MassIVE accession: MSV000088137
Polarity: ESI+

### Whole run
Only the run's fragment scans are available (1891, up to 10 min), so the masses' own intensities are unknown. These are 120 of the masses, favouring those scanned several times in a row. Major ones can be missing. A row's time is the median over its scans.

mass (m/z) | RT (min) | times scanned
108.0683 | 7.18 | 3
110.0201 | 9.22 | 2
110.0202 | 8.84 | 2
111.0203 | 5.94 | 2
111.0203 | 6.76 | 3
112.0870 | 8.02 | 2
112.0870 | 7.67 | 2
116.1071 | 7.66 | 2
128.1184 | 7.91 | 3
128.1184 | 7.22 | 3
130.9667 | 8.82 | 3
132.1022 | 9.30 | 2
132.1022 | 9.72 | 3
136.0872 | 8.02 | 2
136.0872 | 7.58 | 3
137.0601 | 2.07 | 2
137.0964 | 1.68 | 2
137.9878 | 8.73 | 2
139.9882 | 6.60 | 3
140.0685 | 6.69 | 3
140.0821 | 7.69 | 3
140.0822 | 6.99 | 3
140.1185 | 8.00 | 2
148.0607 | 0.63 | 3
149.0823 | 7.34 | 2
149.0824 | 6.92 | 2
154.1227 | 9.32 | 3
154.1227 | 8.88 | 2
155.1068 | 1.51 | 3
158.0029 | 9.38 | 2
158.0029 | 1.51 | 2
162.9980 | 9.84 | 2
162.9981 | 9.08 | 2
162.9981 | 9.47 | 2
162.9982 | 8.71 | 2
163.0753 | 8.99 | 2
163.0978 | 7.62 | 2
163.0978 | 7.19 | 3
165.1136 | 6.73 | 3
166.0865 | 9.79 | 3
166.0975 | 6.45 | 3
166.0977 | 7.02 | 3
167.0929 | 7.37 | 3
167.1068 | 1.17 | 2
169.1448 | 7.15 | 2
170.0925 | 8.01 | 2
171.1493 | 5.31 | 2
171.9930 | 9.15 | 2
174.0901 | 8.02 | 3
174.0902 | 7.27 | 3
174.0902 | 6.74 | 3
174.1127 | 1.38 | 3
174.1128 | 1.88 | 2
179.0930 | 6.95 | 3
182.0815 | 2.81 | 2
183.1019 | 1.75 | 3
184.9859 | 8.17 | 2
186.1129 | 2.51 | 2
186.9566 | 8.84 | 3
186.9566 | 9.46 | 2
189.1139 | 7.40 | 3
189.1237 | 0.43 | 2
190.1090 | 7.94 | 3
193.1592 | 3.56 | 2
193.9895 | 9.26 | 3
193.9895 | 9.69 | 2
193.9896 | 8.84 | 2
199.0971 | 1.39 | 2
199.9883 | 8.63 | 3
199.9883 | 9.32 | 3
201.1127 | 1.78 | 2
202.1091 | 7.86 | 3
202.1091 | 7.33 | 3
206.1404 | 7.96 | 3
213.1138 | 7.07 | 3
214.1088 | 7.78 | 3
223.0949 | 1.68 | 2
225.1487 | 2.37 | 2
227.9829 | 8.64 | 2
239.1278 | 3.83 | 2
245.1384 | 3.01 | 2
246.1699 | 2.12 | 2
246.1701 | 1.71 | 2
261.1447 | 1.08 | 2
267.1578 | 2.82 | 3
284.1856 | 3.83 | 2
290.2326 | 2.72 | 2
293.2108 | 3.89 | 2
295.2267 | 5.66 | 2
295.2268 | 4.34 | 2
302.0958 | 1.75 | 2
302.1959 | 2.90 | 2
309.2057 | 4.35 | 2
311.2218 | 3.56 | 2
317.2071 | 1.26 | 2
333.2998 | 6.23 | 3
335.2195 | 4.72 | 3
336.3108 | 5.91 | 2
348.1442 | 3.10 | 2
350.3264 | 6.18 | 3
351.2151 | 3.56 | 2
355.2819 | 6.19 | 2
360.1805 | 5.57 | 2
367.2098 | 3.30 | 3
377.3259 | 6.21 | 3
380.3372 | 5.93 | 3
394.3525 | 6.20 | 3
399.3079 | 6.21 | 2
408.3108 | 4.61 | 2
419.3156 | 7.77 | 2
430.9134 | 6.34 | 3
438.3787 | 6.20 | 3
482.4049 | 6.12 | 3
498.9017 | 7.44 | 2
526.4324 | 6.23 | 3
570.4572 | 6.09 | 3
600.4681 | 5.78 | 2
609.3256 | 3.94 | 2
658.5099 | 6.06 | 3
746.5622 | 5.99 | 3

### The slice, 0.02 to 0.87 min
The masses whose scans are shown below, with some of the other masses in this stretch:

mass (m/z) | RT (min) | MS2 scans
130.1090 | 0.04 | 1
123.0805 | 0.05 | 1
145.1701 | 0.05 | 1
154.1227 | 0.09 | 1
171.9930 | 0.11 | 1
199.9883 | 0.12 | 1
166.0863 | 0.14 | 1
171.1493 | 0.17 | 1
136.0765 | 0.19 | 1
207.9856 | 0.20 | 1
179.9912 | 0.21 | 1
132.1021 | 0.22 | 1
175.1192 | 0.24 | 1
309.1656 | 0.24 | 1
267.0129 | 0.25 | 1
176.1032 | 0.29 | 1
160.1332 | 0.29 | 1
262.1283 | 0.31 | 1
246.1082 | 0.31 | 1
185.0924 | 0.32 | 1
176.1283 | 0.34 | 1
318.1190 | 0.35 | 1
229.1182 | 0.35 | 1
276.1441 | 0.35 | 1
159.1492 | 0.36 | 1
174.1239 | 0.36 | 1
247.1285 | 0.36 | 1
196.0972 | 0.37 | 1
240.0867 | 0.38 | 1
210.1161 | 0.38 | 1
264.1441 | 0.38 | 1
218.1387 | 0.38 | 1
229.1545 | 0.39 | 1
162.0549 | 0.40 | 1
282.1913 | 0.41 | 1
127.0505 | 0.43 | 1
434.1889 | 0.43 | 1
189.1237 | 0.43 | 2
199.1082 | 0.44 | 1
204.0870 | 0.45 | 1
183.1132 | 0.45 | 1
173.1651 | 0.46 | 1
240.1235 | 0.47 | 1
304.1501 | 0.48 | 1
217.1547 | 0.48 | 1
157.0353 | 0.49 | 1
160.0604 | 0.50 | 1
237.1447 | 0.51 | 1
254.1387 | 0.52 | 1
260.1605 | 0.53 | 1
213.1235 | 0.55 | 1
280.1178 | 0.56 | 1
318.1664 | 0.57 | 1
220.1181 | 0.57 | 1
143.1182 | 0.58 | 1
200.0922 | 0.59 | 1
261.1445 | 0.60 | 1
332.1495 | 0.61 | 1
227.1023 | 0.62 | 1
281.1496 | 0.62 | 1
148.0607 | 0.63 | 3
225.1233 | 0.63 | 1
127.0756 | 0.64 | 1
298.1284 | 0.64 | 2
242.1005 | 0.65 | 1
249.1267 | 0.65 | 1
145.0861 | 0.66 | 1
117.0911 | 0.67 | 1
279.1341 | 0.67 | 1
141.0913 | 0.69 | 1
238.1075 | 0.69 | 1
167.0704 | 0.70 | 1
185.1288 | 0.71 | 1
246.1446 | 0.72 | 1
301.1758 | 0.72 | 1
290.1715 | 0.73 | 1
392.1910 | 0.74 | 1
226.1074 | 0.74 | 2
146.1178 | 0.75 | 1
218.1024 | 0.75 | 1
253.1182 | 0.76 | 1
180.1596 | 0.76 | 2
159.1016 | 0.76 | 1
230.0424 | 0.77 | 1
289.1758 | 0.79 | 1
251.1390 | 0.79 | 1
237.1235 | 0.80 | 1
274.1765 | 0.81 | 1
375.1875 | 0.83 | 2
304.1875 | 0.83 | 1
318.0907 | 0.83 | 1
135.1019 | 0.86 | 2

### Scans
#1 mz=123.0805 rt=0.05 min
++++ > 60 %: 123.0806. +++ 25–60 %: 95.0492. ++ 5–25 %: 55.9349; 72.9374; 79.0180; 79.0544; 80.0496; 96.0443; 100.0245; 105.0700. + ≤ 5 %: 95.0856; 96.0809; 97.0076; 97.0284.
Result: Ion C8H11O+, likely [M+H]+ of C8H10O; structure open. (p = 0.94).
Peak formulas, by exact mass:
  123.0806 precursor
  105.0700 C8H9+
  95.0856 C7H11+
  95.0492 C6H7O+
  79.0544 C6H7+
  79.0180 C5H3O+
Chance of each structure for C8H10O [M+H]+:
  4-Ethylphenol, CCc1ccc(O)cc1 (0.12)
  2-Ethylphenol, CCc1ccccc1O (0.07)
  3-Ethylphenol, CCc1cccc(O)c1 (0.06)
  2-Phenylethanol, OCCc1ccccc1 (0.03)
  1-Phenylethanol, CC(O)c1ccccc1 (0.03)
  none of these (0.69)

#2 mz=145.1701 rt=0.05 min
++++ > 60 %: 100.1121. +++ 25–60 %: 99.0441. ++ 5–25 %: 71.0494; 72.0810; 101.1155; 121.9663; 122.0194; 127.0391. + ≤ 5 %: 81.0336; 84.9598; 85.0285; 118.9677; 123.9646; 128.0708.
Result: Ion C8H21N2+, likely [M+H]+ of C8H20N2; structure open. (p = 0.96).
Peak formulas, by exact mass:
  100.1121 C6H14N+
  72.0810 C4H10N+

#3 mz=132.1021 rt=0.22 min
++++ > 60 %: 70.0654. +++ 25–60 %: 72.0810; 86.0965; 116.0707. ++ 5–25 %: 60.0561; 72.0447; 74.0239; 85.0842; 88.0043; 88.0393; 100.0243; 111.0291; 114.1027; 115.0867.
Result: Ion C6H14NO2+, likely [M+H]+ of C6H13NO2; structure open. (p = 0.91).
Peak formulas, by exact mass:
  116.0707 C5H10NO2+
  88.0393 C3H6NO2+
  86.0965 C5H12N+
  74.0239 C2H4NO2+
  72.0810 C4H10N+
  72.0447 C3H6NO+
  70.0654 C4H8N+
Chance of each structure for C6H13NO2 [M+H]+:
  Leucine, CC(C)CC(N)C(=O)O (0.15)
  none of these (0.85)

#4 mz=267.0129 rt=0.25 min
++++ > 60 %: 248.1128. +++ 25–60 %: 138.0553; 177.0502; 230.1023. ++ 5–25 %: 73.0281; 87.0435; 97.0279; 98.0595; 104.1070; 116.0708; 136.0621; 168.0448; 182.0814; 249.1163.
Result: Formula: undetermined. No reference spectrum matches.

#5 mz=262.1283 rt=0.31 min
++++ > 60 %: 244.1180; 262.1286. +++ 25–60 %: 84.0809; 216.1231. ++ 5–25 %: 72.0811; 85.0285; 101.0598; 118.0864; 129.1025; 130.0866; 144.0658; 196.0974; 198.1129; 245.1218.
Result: Ion formula C11H20NO6+; adduct and structure open. (p = 0.99). Class: Carboxylic acids and derivatives.
Peak formulas, by exact mass:
  262.1286 precursor
  244.1180 C11H18NO5+
  216.1231 C10H18NO4+
  198.1129 C10H16NO3+
  196.0974 C10H14NO3+
  144.0658 C6H10NO3+
  130.0866 C6H12NO2+
  118.0864 C5H12NO2+
  101.0598 C5H9O2+
  85.0285 C4H5O2+
  84.0809 C5H10N+
  72.0811 C4H10N+

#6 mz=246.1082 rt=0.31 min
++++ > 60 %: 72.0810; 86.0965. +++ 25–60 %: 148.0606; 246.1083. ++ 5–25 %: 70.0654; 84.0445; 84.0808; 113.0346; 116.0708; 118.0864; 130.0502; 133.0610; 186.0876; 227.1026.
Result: Ion formula C9H16N3O5+; adduct and structure open. (p = 0.96).
Peak formulas, by exact mass:
  246.1083 precursor
  186.0876 C7H12N3O3+
  148.0606 C5H10NO4+
  133.0610 C4H9N2O3+
  130.0502 C5H8NO3+
  118.0864 C5H12NO2+
  116.0708 C5H10NO2+
  113.0346 C4H5N2O2+
  86.0965 C5H12N+
  84.0808 C5H10N+
  84.0445 C4H6NO+
  72.0810 C4H10N+
  70.0654 C4H8N+

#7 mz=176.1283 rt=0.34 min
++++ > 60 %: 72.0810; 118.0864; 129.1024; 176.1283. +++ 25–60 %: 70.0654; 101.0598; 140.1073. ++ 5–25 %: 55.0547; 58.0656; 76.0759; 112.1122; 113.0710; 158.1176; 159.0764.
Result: Ion C8H18NO3+, likely [M+H]+ of C8H17NO3; structure open. (p = 0.99).
Peak formulas, by exact mass:
  176.1283 precursor
  158.1176 C8H16NO2+
  140.1073 C8H14NO+
  118.0864 C5H12NO2+
  112.1122 C7H14N+
  101.0598 C5H9O2+
  76.0759 C3H10NO+
  72.0810 C4H10N+
  70.0654 C4H8N+
  58.0656 C3H8N+
  55.0547 C4H7+
Chance of each structure for C8H17NO3 [M+H]+:
  5-(2-hydroxypropylamino)pentanoic acid, CC(O)CNCCCCC(=O)O (0.33)
  5-(1-hydroxypropan-2-ylamino)pentanoic acid, CC(CO)NCCCCC(=O)O (0.06)
  none of these (0.61)

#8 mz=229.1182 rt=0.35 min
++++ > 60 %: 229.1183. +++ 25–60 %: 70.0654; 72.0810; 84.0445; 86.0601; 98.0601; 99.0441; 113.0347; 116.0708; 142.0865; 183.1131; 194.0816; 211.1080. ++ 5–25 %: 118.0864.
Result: Ion formula C10H17N2O4+; adduct and structure open. (p = 1.00). Class: Carboxylic acids and derivatives.
Peak formulas, by exact mass:
  229.1183 precursor
  211.1080 C10H15N2O3+
  194.0816 C10H12NO3+
  183.1131 C9H15N2O2+
  142.0865 C7H12NO2+
  118.0864 C5H12NO2+
  116.0708 C5H10NO2+
  113.0347 C4H5N2O2+
  99.0441 C5H7O2+
  98.0601 C5H8NO+
  86.0601 C4H8NO+
  84.0445 C4H6NO+
  72.0810 C4H10N+
  70.0654 C4H8N+

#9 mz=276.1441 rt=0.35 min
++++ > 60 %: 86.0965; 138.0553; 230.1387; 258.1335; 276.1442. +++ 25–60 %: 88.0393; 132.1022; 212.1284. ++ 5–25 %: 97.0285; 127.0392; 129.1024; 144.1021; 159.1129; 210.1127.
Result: Ion formula C12H22NO6+; adduct and structure open. (p = 1.00).
Peak formulas, by exact mass:
  276.1442 precursor
  258.1335 C12H20NO5+
  230.1387 C11H20NO4+
  212.1284 C11H18NO3+
  210.1127 C11H16NO3+
  144.1021 C7H14NO2+
  138.0553 C7H8NO2+
  132.1022 C6H14NO2+
  127.0392 C6H7O3+
  97.0285 C5H5O2+
  88.0393 C3H6NO2+
  86.0965 C5H12N+

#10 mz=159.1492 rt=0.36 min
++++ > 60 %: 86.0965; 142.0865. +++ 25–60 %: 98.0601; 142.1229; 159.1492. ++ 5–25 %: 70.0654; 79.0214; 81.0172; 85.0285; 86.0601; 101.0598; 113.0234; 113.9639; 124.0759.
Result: C3:0 Cadaverine, C8H18N2O, [M+H]+, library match (level 2). SMILES CCC(=O)NCCCCCN.
Peak formulas, by exact mass:
  159.1492 precursor
  142.1229 C8H16NO+
  86.0965 C5H12N+
  86.0601 C4H8NO+
  70.0654 C4H8N+

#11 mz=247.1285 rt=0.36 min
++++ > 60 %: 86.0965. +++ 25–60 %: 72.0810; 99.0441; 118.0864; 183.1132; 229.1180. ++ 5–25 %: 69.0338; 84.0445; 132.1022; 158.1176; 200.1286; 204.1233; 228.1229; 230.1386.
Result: Ion C10H19N2O5+, likely [M+H]+ of C10H18N2O5; structure open. (p = 0.99).
Peak formulas, by exact mass:
  229.1180 C10H17N2O4+
  204.1233 C9H18NO4+
  183.1132 C9H15N2O2+
  158.1176 C8H16NO2+
  132.1022 C6H14NO2+
  118.0864 C5H12NO2+
  99.0441 C5H7O2+
  86.0965 C5H12N+
  84.0445 C4H6NO+
  72.0810 C4H10N+
  69.0338 C4H5O+
Chance of each structure for C10H18N2O5 [M+H]+:
  H-glu-val-oh, CC(C)C(NC(=O)C(N)CCC(=O)O)C(=O)O (0.49)
  gamma-glutamylvaline, CC(C)C(NC(=O)CCC(N)C(=O)O)C(=O)O (0.09)
  none of these (0.42)

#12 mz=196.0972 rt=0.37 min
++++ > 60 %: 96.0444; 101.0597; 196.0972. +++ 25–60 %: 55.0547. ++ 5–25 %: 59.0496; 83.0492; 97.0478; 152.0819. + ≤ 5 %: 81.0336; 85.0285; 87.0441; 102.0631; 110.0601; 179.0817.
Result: Ion formula C10H14NO3+; adduct and structure open. (p = 0.99).
Peak formulas, by exact mass:
  196.0972 precursor
  101.0597 C5H9O2+
  96.0444 C5H6NO+
  83.0492 C5H7O+
  59.0496 C3H7O+
  55.0547 C4H7+
Chance of each structure for C10H13NO3 [M+H]+:
  5-(4-oxo-1-pyridinyl)pentanoic acid, O=C(O)CCCCn1ccc(=O)cc1 (0.14)
  O=C([O-])CCCC[n+]1cccc(O)c1 (in silico) (0.03)
  none of these (0.83)

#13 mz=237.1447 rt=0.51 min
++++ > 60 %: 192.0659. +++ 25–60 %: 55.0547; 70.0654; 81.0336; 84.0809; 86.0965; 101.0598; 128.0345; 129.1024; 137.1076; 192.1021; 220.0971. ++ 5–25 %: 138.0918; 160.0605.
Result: Ion formula C9H21N2O5+; adduct and structure open. This ion alone may not settle the call. (p = 0.94).
Peak formulas, by exact mass:
  160.0605 C6H10NO4+
  138.0918 C8H12NO+
  137.1076 C8H13N2+
  129.1024 C6H13N2O+
  128.0345 C5H6NO3+
  101.0598 C5H9O2+
  86.0965 C5H12N+
  84.0809 C5H10N+
  81.0336 C5H5O+
  70.0654 C4H8N+
  55.0547 C4H7+

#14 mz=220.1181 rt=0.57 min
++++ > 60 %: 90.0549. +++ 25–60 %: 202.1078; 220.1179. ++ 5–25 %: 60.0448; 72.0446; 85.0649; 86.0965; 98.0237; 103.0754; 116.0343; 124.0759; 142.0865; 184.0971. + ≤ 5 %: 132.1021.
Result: Putatively pantothenic acid (C9H17NO5, [M+H]+): CC(C)(CO)C(O)C(=O)NCCC(=O)O.
Peak formulas, by exact mass:
  220.1179 precursor
  202.1078 C9H16NO4+
  184.0971 C9H14NO3+
  142.0865 C7H12NO2+
  124.0759 C7H10NO+
  116.0343 C4H6NO3+
  103.0754 C5H11O2+
  98.0237 C4H4NO2+
  90.0549 C3H8NO2+
  86.0965 C5H12N+
  85.0649 C5H9O+
  72.0446 C3H6NO+

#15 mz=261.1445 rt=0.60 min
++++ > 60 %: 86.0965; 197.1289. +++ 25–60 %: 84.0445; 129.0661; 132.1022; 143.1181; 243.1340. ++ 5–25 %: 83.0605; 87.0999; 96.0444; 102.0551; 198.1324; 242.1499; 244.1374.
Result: Ion C11H21N2O5+, likely [M+H]+ of C11H20N2O5; structure open. (p = 0.96). Class: Carboxylic acids and derivatives.
Peak formulas, by exact mass:
  243.1340 C11H19N2O4+
  197.1289 C10H17N2O2+
  143.1181 C7H15N2O+
  132.1022 C6H14NO2+
  129.0661 C5H9N2O2+
  102.0551 C4H8NO2+
  96.0444 C5H6NO+
  86.0965 C5H12N+
  84.0445 C4H6NO+
  83.0605 C4H7N2+
Chance of each structure for C11H20N2O5 [M+H]+:
  glutamylisoleucine, CCC(C)C(NC(=O)C(N)CCC(=O)O)C(=O)O (0.43)
  Glu-Leu, CC(C)CC(NC(=O)C(N)CCC(=O)O)C(=O)O (0.03)
  gamma-Glu-Ile, CCC(C)C(NC(=O)CCC(N)C(=O)O)C(=O)O (0.03)
  none of these (0.51)

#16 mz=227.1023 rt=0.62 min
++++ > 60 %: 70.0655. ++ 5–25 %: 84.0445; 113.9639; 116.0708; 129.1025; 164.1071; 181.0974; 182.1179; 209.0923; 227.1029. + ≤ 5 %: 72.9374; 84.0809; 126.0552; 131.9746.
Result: Ion C10H15N2O4+, likely [M+H]+ of C10H14N2O4; structure open. (p = 0.92).
Peak formulas, by exact mass:
  227.1029 precursor
  209.0923 C10H13N2O3+
  181.0974 C9H13N2O2+
  129.1025 C6H13N2O+
  126.0552 C6H8NO2+
  116.0708 C5H10NO2+
  84.0445 C4H6NO+
  70.0655 C4H8N+

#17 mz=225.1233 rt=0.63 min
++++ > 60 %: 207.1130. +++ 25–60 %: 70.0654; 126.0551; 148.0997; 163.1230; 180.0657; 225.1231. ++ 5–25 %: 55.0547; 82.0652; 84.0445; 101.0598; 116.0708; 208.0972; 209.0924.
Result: Ion formula C11H17N2O3+; adduct and structure open. (p = 0.99).
Peak formulas, by exact mass:
  225.1231 precursor
  209.0924 C10H13N2O3+
  208.0972 C11H14NO3+
  207.1130 C11H15N2O2+
  180.0657 C9H10NO3+
  163.1230 C10H15N2+
  148.0997 C9H12N2+•
  126.0551 C6H8NO2+
  116.0708 C5H10NO2+
  101.0598 C5H9O2+
  84.0445 C4H6NO+
  82.0652 C5H8N+
  70.0654 C4H8N+
  55.0547 C4H7+

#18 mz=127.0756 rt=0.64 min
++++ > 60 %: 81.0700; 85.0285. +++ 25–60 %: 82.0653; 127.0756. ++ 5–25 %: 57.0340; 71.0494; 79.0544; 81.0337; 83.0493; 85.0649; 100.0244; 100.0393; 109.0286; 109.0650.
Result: Ion formula C7H11O2+; adduct and structure open. (p = 1.00).
Peak formulas, by exact mass:
  127.0756 precursor
  109.0650 C7H9O+
  85.0649 C5H9O+
  85.0285 C4H5O2+
  83.0493 C5H7O+
  81.0700 C6H9+
  81.0337 C5H5O+
  79.0544 C6H7+
  71.0494 C4H7O+
  57.0340 C3H5O+

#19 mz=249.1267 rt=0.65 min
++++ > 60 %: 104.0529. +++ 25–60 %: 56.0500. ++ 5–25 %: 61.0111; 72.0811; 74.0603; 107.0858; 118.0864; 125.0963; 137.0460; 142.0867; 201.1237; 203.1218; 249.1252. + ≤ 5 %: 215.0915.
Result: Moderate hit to met-val, CSCCC(N)C(=O)NC(C(=O)O)C(C)C; C10H20N2O3S as [M+H]+. The formula is firmer than the structure.
Peak formulas, by exact mass:
  249.1252 precursor
  203.1218 C9H19N2OS+
  201.1237 C9H17N2O3+
  118.0864 C5H12NO2+
  104.0529 C4H10NS+
  74.0603 C3H8NO+
  72.0811 C4H10N+
  61.0111 C2H5S+
  56.0500 C3H6N+

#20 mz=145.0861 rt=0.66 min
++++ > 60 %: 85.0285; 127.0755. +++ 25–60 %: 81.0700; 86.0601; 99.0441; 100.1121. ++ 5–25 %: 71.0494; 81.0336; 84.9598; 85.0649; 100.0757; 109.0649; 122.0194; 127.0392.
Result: Ion C7H13O3+, likely [M+H]+ of C7H12O3; structure open. (p = 0.95).
Peak formulas, by exact mass:
  127.0755 C7H11O2+
  109.0649 C7H9O+
  99.0441 C5H7O2+
  85.0649 C5H9O+
  85.0285 C4H5O2+
  81.0700 C6H9+
  81.0336 C5H5O+
  71.0494 C4H7O+
Chance of each structure for C7H12O3 [M+H]+:
  3-(oxolan-2-yl)propanoic acid, O=C(O)CCC1CCCO1 (0.06)
  5-(2-hydroxypropyl)oxolan-2-one, CC(O)CC1CCC(=O)O1 (0.04)
  none of these (0.90)

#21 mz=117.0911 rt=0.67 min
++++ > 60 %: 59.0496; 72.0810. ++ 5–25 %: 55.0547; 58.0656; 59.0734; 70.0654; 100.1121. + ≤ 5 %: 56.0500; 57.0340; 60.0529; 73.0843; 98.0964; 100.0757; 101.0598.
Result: Ion formula C6H13O2+; adduct and structure open. Some main peaks are unassigned, so the spectrum may be mixed.

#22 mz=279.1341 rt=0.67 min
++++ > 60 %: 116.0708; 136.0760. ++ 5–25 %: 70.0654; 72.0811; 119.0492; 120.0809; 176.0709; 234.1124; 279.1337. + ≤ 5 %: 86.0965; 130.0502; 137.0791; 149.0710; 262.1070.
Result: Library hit: tyrosyl-proline; C14H18N2O4; [M+H]+; NC(Cc1ccc(O)cc1)C(=O)N1CCCC1C(=O)O.
Peak formulas, by exact mass:
  279.1337 precursor
  262.1070 C14H16NO4+
  234.1124 C13H16NO3+
  136.0760 C8H10NO+ tyrosine immonium
  120.0809 C8H10N+ phenylalanine immonium
  119.0492 C8H7O+
  116.0708 C5H10NO2+
  86.0965 C5H12N+
  72.0811 C4H10N+
  70.0654 C4H8N+ pyrrolinium (proline/pyrrolidine immonium)

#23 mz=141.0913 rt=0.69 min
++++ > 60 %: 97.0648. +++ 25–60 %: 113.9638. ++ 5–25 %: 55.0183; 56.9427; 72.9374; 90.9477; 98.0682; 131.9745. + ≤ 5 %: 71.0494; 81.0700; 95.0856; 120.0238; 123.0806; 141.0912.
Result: Ion formula C8H13O2+; adduct and structure open. (p = 1.00).
Peak formulas, by exact mass:
  141.0912 precursor
  97.0648 C6H9O+
  55.0183 C3H3O+
Chance of each structure for C8H12O2 [M+H]+:
  ethenyl hex-2-enoate, C=COC(=O)C=CCCC (0.23)
  6-ethenoxyhex-1-en-3-one, C=COCCCC(=O)C=C (0.07)
  CCCC=CC(=O)CC=O (in silico) (0.05)
  5-oxooct-6-enal, CC=CC(=O)CCCC=O (0.04)
  ethenyl 4-methylpent-2-enoate, C=COC(=O)C=CC(C)C (0.04)
  none of these (0.57)

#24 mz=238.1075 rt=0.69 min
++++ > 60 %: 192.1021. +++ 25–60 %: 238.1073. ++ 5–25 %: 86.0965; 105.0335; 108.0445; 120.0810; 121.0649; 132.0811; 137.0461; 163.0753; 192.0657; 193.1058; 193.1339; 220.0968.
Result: Ion C12H16NO4+, likely [M+H]+ of C12H15NO4; structure open. (p = 0.97).
Peak formulas, by exact mass:
  238.1073 precursor
  220.0968 C12H14NO3+
  192.1021 C11H14NO2+
  192.0657 C10H10NO3+
  163.0753 C10H11O2+
  132.0811 C9H10N+
  121.0649 C8H9O+
  120.0810 C8H10N+
  108.0445 C6H6NO+
  105.0335 C7H5O+
  86.0965 C5H12N+
Chance of each structure for C12H15NO4 [M+H]+:
  CC1OC(=O)Cn2c(C=O)ccc2C(O)C1C (0.07)
  N-lactoyl-phenylalanine, CC(O)C(=O)NC(Cc1ccccc1)C(=O)O (0.04)
  none of these (0.89)

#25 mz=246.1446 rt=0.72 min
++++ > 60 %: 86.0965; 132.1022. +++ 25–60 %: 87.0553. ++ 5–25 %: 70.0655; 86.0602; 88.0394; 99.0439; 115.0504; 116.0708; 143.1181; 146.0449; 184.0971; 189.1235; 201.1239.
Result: Ion C10H20N3O4+, likely [M+H]+ of C10H19N3O4; structure open. (p = 0.96).
Peak formulas, by exact mass:
  201.1239 C9H17N2O3+
  189.1235 C8H17N2O3+
  184.0971 C9H14NO3+
  146.0449 C5H8NO4+
  143.1181 C7H15N2O+
  132.1022 C6H14NO2+
  116.0708 C5H10NO2+
  115.0504 C4H7N2O2+
  99.0439 C5H7O2+
  88.0394 C3H6NO2+
  87.0553 C3H7N2O+
  86.0965 C5H12N+
  86.0602 C4H8NO+
  70.0655 C4H8N+
Chance of each structure for C10H19N3O4 [M+H]+:
  Gly-Gly-Ile, CCC(C)C(NC(=O)CNC(=O)CN)C(=O)O (0.11)
  Gly-Gly-Leu, CC(C)CC(NC(=O)CNC(=O)CN)C(=O)O (0.07)
  none of these (0.82)

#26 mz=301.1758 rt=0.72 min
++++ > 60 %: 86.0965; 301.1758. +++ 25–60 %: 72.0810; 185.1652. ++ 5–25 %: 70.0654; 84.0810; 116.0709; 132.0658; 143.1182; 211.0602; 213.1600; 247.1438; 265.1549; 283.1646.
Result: Ion formula C14H25N2O5+; adduct and structure open. (p = 0.98).
Peak formulas, by exact mass:
  301.1758 precursor
  283.1646 C14H23N2O4+
  265.1549 C14H21N2O3+
  247.1438 C14H19N2O2+
  213.1600 C11H21N2O2+
  185.1652 C10H21N2O+
  143.1182 C7H15N2O+
  132.0658 C5H10NO3+
  116.0709 C5H10NO2+
  86.0965 C5H12N+
  84.0810 C5H10N+
  72.0810 C4H10N+
  70.0654 C4H8N+

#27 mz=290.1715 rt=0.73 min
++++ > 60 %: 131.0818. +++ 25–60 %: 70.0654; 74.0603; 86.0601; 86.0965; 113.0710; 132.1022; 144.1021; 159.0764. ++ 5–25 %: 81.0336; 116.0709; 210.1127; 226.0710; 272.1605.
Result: Ion C12H24N3O5+, likely [M+H]+ of C12H23N3O5; structure open. (p = 0.94).
Peak formulas, by exact mass:
  272.1605 C12H22N3O4+
  210.1127 C11H16NO3+
  159.0764 C6H11N2O3+
  144.1021 C7H14NO2+
  132.1022 C6H14NO2+
  131.0818 C5H11N2O2+
  116.0709 C5H10NO2+
  113.0710 C5H9N2O+
  86.0965 C5H12N+
  86.0601 C4H8NO+
  81.0336 C5H5O+
  74.0603 C3H8NO+
  70.0654 C4H8N+
Chance of each structure for C12H23N3O5 [M+H]+:
  Gly-Thr-Leu, CC(C)CC(NC(=O)C(NC(=O)CN)C(C)O)C(=O)O (0.14)
  Gly-Thr-Ile, CCC(C)C(NC(=O)C(NC(=O)CN)C(C)O)C(=O)O (0.03)
  none of these (0.83)

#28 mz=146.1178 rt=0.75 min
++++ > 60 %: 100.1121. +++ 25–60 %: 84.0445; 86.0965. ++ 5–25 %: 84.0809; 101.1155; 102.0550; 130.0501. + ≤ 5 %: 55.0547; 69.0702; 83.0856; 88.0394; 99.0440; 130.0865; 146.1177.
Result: Ion formula C7H16NO2+; adduct and structure open. (p = 1.00).
Peak formulas, by exact mass:
  146.1177 precursor
  102.0550 C4H8NO2+
  100.1121 C6H14N+
  86.0965 C5H12N+
  84.0809 C5H10N+
  84.0445 C4H6NO+

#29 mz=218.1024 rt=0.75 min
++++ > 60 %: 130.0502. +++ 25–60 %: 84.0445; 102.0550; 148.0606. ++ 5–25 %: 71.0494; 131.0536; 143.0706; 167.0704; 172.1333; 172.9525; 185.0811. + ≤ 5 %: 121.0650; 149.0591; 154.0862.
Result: Ion C9H16NO5+, likely [M+H]+ of C9H15NO5; structure open. (p = 0.95).
Peak formulas, by exact mass:
  148.0606 C5H10NO4+
  143.0706 C7H11O3+
  130.0502 C5H8NO3+
  121.0650 C8H9O+
  102.0550 C4H8NO2+
  84.0445 C4H6NO+
  71.0494 C4H7O+
Chance of each structure for C9H15NO5 [M+H]+:
  2-(butanoylamino)pentanedioic acid, CCCC(=O)NC(CCC(=O)O)C(=O)O (0.42)
  none of these (0.58)

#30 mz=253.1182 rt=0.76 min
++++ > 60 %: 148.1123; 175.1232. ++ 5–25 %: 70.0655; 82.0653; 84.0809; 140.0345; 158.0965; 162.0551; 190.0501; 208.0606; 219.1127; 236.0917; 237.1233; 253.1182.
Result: Ion formula probably C12H17N2O4+. (p = 0.81).
Peak formulas, by exact mass:
  253.1182 precursor
  236.0917 C12H14NO4+
  208.0606 C10H10NO4+
  190.0501 C10H8NO3+
  175.1232 C11H15N2+
  162.0551 C9H8NO2+
  158.0965 C11H12N+
  148.1123 C10H14N+
  140.0345 C6H6NO3+
  84.0809 C5H10N+
  82.0653 C5H8N+
  70.0655 C4H8N+

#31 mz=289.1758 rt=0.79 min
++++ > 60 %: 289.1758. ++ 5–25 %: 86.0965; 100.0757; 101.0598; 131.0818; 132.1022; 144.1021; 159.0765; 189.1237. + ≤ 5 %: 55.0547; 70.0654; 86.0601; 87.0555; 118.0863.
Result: Ion formula C13H25N2O5+; adduct and structure open. (p = 0.93).
Peak formulas, by exact mass:
  289.1758 precursor
  189.1237 C8H17N2O3+
  159.0765 C6H11N2O3+
  144.1021 C7H14NO2+
  132.1022 C6H14NO2+
  131.0818 C5H11N2O2+
  118.0863 C5H12NO2+
  101.0598 C5H9O2+
  100.0757 C5H10NO+
  87.0555 C3H7N2O+
  86.0965 C5H12N+
  86.0601 C4H8NO+
  70.0654 C4H8N+
  55.0547 C4H7+

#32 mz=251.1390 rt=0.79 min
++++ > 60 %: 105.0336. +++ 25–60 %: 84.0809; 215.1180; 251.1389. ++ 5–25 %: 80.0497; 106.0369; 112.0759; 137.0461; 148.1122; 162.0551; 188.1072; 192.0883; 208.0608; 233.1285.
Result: Ion C13H19N2O3+, likely [M+H]+ of C13H18N2O3; structure open. (p = 0.90).
Peak formulas, by exact mass:
  251.1389 precursor
  233.1285 C13H17N2O2+
  215.1180 C13H15N2O+
  188.1072 C12H14NO+
  162.0551 C9H8NO2+
  148.1122 C10H14N+
  112.0759 C6H10NO+
  105.0336 C7H5O+
  84.0809 C5H10N+
  80.0497 C5H6N+
Chance of each structure for C13H18N2O3 [M+H]+:
  6-amino-2-benzamidohexanoic acid, NCCCCC(NC(=O)c1ccccc1)C(=O)O (0.41)
  2-amino-6-(phenylformamido)hexanoic acid, NC(CCCCNC(=O)c1ccccc1)C(=O)O (0.04)
  none of these (0.55)

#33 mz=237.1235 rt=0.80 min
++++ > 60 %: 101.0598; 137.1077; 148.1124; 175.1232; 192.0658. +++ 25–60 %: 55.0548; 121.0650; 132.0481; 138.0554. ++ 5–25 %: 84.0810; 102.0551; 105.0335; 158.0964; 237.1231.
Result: Ion formula C12H17N2O3+; adduct and structure open. (p = 0.93).
Peak formulas, by exact mass:
  237.1231 precursor
  192.0658 C10H10NO3+
  175.1232 C11H15N2+
  158.0964 C11H12N+
  148.1124 C10H14N+
  138.0554 C7H8NO2+
  137.1077 C8H13N2+
  121.0650 C8H9O+
  105.0335 C7H5O+
  102.0551 C4H8NO2+
  101.0598 C5H9O2+
  84.0810 C5H10N+
  55.0548 C4H7+

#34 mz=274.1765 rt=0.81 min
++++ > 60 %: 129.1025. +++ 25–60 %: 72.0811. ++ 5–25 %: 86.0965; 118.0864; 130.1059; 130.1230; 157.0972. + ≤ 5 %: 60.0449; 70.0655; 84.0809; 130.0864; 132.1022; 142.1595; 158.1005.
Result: Ion C12H24N3O4+, likely [M+H]+ of C12H23N3O4; structure open. (p = 0.97).
Peak formulas, by exact mass:
  157.0972 C7H13N2O2+
  130.1230 C7H16NO+
  129.1025 C6H13N2O+
  118.0864 C5H12NO2+
  86.0965 C5H12N+
  72.0811 C4H10N+
Chance of each structure for C12H23N3O4 [M+H]+:
  Gly-Val-Val, CC(C)C(NC(=O)C(NC(=O)CN)C(C)C)C(=O)O (0.45)
  Val-Gly-Val, CC(C)C(N)C(=O)NCC(=O)NC(C(=O)O)C(C)C (0.05)
  none of these (0.50)

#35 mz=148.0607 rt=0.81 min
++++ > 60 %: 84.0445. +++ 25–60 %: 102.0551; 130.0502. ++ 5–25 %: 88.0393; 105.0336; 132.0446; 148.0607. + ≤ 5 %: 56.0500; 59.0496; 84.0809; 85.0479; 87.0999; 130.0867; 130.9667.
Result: Level 2: glutamic acid | C5H9NO4 | [M+H]+ | NC(CCC(=O)O)C(=O)O.
Peak formulas, by exact mass:
  148.0607 precursor
  130.0502 C5H8NO3+
  102.0551 C4H8NO2+
  84.0445 C4H6NO+
  56.0500 C3H6N+

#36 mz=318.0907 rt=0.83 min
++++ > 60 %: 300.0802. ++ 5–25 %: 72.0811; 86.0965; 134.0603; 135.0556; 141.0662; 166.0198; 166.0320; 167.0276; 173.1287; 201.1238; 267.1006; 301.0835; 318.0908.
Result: Ion C15H16N3O3S+, likely [M+H]+ of C15H15N3O3S; structure open. (p = 0.85).
Peak formulas, by exact mass:
  318.0908 precursor
  300.0802 C15H14N3O2S+
  167.0276 C7H7N2OS+
  166.0320 C8H8NOS+
  166.0198 C7H6N2OS+•
  141.0662 C6H9N2O2+
  135.0556 C7H7N2O+
  134.0603 C8H8NO+
  72.0811 C4H10N+
Chance of each structure for C15H15N3O3S [M+H]+:
  Cc1c(CSc2nc3ccc(O)cc3[nH]2)[nH]cc(CO)c1=O (in silico) (0.10)
  none of these (0.90)

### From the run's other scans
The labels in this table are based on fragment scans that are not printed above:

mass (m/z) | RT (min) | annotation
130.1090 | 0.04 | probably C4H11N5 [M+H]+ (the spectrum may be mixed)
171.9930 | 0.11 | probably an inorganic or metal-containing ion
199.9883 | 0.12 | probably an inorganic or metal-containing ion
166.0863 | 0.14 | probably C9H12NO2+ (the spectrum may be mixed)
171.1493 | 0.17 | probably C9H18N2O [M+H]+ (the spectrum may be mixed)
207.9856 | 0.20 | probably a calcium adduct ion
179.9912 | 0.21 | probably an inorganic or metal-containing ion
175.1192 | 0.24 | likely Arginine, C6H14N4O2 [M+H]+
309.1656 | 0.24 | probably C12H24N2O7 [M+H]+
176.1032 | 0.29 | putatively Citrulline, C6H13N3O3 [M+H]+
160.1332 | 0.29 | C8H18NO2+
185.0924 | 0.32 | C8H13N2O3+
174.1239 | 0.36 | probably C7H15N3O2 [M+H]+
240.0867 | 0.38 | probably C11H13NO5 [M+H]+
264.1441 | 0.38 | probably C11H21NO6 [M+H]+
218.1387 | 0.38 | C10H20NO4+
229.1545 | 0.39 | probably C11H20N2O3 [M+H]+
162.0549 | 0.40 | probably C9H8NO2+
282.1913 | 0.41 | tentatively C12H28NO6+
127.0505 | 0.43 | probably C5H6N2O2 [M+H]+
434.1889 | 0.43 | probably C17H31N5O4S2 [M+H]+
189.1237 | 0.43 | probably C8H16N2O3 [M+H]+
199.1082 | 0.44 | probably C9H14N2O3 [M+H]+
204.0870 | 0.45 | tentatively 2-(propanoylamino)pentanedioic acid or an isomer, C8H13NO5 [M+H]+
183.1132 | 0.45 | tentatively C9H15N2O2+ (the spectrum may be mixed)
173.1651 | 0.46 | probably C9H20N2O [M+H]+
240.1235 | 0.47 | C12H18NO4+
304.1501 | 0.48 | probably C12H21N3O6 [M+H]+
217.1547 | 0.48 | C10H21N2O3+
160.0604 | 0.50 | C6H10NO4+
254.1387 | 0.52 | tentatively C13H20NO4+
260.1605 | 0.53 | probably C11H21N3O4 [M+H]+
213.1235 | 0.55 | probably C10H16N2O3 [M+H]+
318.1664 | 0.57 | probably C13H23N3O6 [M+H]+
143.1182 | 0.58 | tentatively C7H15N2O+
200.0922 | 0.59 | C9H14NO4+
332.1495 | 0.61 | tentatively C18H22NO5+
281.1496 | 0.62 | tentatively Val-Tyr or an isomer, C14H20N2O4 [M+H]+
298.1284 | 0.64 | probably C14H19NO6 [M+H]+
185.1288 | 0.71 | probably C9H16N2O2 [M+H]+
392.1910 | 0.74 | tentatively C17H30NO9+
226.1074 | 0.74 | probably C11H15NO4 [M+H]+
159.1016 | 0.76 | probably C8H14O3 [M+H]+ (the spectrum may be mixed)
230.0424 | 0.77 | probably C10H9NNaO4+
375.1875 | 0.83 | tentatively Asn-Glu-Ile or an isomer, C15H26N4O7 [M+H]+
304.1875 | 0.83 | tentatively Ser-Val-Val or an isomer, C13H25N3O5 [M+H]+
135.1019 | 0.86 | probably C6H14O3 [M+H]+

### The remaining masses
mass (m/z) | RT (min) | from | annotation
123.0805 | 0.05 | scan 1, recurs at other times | probably C8H10O [M+H]+ (perhaps background, or a peak's tail)
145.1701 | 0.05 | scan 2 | probably C8H20N2 [M+H]+
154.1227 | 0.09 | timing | probably [M+H-NH3]+ of the molecule that gives 171.1493 (C9H18N2O)
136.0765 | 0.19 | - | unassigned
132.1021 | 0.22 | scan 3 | probably C6H13NO2 [M+H]+
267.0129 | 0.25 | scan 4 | unassigned
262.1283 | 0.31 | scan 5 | C11H20NO6+
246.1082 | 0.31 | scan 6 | C9H16N3O5+
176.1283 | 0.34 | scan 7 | probably C8H17NO3 [M+H]+
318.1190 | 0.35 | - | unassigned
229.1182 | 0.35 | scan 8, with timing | probably [M+H-H2O]+ of the molecule that gives 247.1285 (C10H18N2O5)
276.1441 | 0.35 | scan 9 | C12H22NO6+
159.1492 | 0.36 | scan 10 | putatively C3:0 Cadaverine, C8H18N2O [M+H]+
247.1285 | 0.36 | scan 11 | probably C10H18N2O5 [M+H]+
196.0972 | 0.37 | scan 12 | C10H14NO3+
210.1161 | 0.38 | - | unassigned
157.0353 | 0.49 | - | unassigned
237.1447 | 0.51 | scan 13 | probably C9H21N2O5+
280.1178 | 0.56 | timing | probably [M+H-H2O]+ of the molecule that gives 298.1284 (C14H19NO6)
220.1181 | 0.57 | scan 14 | putatively pantothenic acid, C9H17NO5 [M+H]+
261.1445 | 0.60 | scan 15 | probably C11H20N2O5 [M+H]+
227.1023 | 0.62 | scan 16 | probably C10H14N2O4 [M+H]+
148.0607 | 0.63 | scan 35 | putatively glutamic acid, C5H9NO4 [M+H]+
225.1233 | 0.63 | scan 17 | C11H17N2O3+
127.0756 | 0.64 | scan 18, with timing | probably [M+H-H2O]+ of the molecule that gives 145.0861 (C7H12O3)
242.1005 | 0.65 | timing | probably [M+Na]+ of the molecule that gives 220.1181 (putatively pantothenic acid)
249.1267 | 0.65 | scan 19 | tentatively met-val or an isomer, C10H20N2O3S [M+H]+
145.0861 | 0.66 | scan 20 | probably C7H12O3 [M+H]+
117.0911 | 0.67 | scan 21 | probably C6H13O2+ (the spectrum may be mixed)
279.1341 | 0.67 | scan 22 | putatively tyrosyl-proline, C14H18N2O4 [M+H]+
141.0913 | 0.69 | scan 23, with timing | probably [M+H-H2O]+ of the molecule that gives 159.1016 (C8H14O3)
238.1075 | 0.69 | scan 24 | probably C12H15NO4 [M+H]+
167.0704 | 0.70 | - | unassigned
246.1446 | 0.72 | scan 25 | probably C10H19N3O4 [M+H]+
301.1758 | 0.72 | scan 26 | C14H25N2O5+
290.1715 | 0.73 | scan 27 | probably C12H23N3O5 [M+H]+
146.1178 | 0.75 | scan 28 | C7H16NO2+
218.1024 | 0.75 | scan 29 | probably C9H15NO5 [M+H]+
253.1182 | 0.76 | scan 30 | tentatively C12H17N2O4+
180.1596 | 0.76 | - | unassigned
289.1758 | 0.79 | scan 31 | C13H25N2O5+
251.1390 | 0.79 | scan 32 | probably C13H18N2O3 [M+H]+
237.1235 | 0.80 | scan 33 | C12H17N2O3+
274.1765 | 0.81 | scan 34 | probably C12H23N3O4 [M+H]+
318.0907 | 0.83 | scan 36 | probably C15H15N3O3S [M+H]+

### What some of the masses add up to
- At 0.17 min, 2 masses probably come from one molecule, C9H18N2O: 171.1493 [M+H]+ and 154.1227 [M+H-NH3]+.
- At 0.36 min, 2 masses probably come from one molecule, C10H18N2O5: 247.1285 [M+H]+ and 229.1182 [M+H-H2O]+.
- At 0.57 min, 2 masses probably come from one molecule, putatively pantothenic acid (C9H17NO5): 220.1181 [M+H]+ and 242.1005 [M+Na]+.
- At 0.64 min, 2 masses probably come from one molecule, C14H19NO6: 298.1284 [M+H]+ and 280.1178 [M+H-H2O]+.
- At 0.66 min, 2 masses probably come from one molecule, C7H12O3: 145.0861 [M+H]+ and 127.0756 [M+H-H2O]+.
- At 0.76 min, 2 masses probably come from one molecule, C8H14O3: 159.1016 [M+H]+ and 141.0913 [M+H-H2O]+.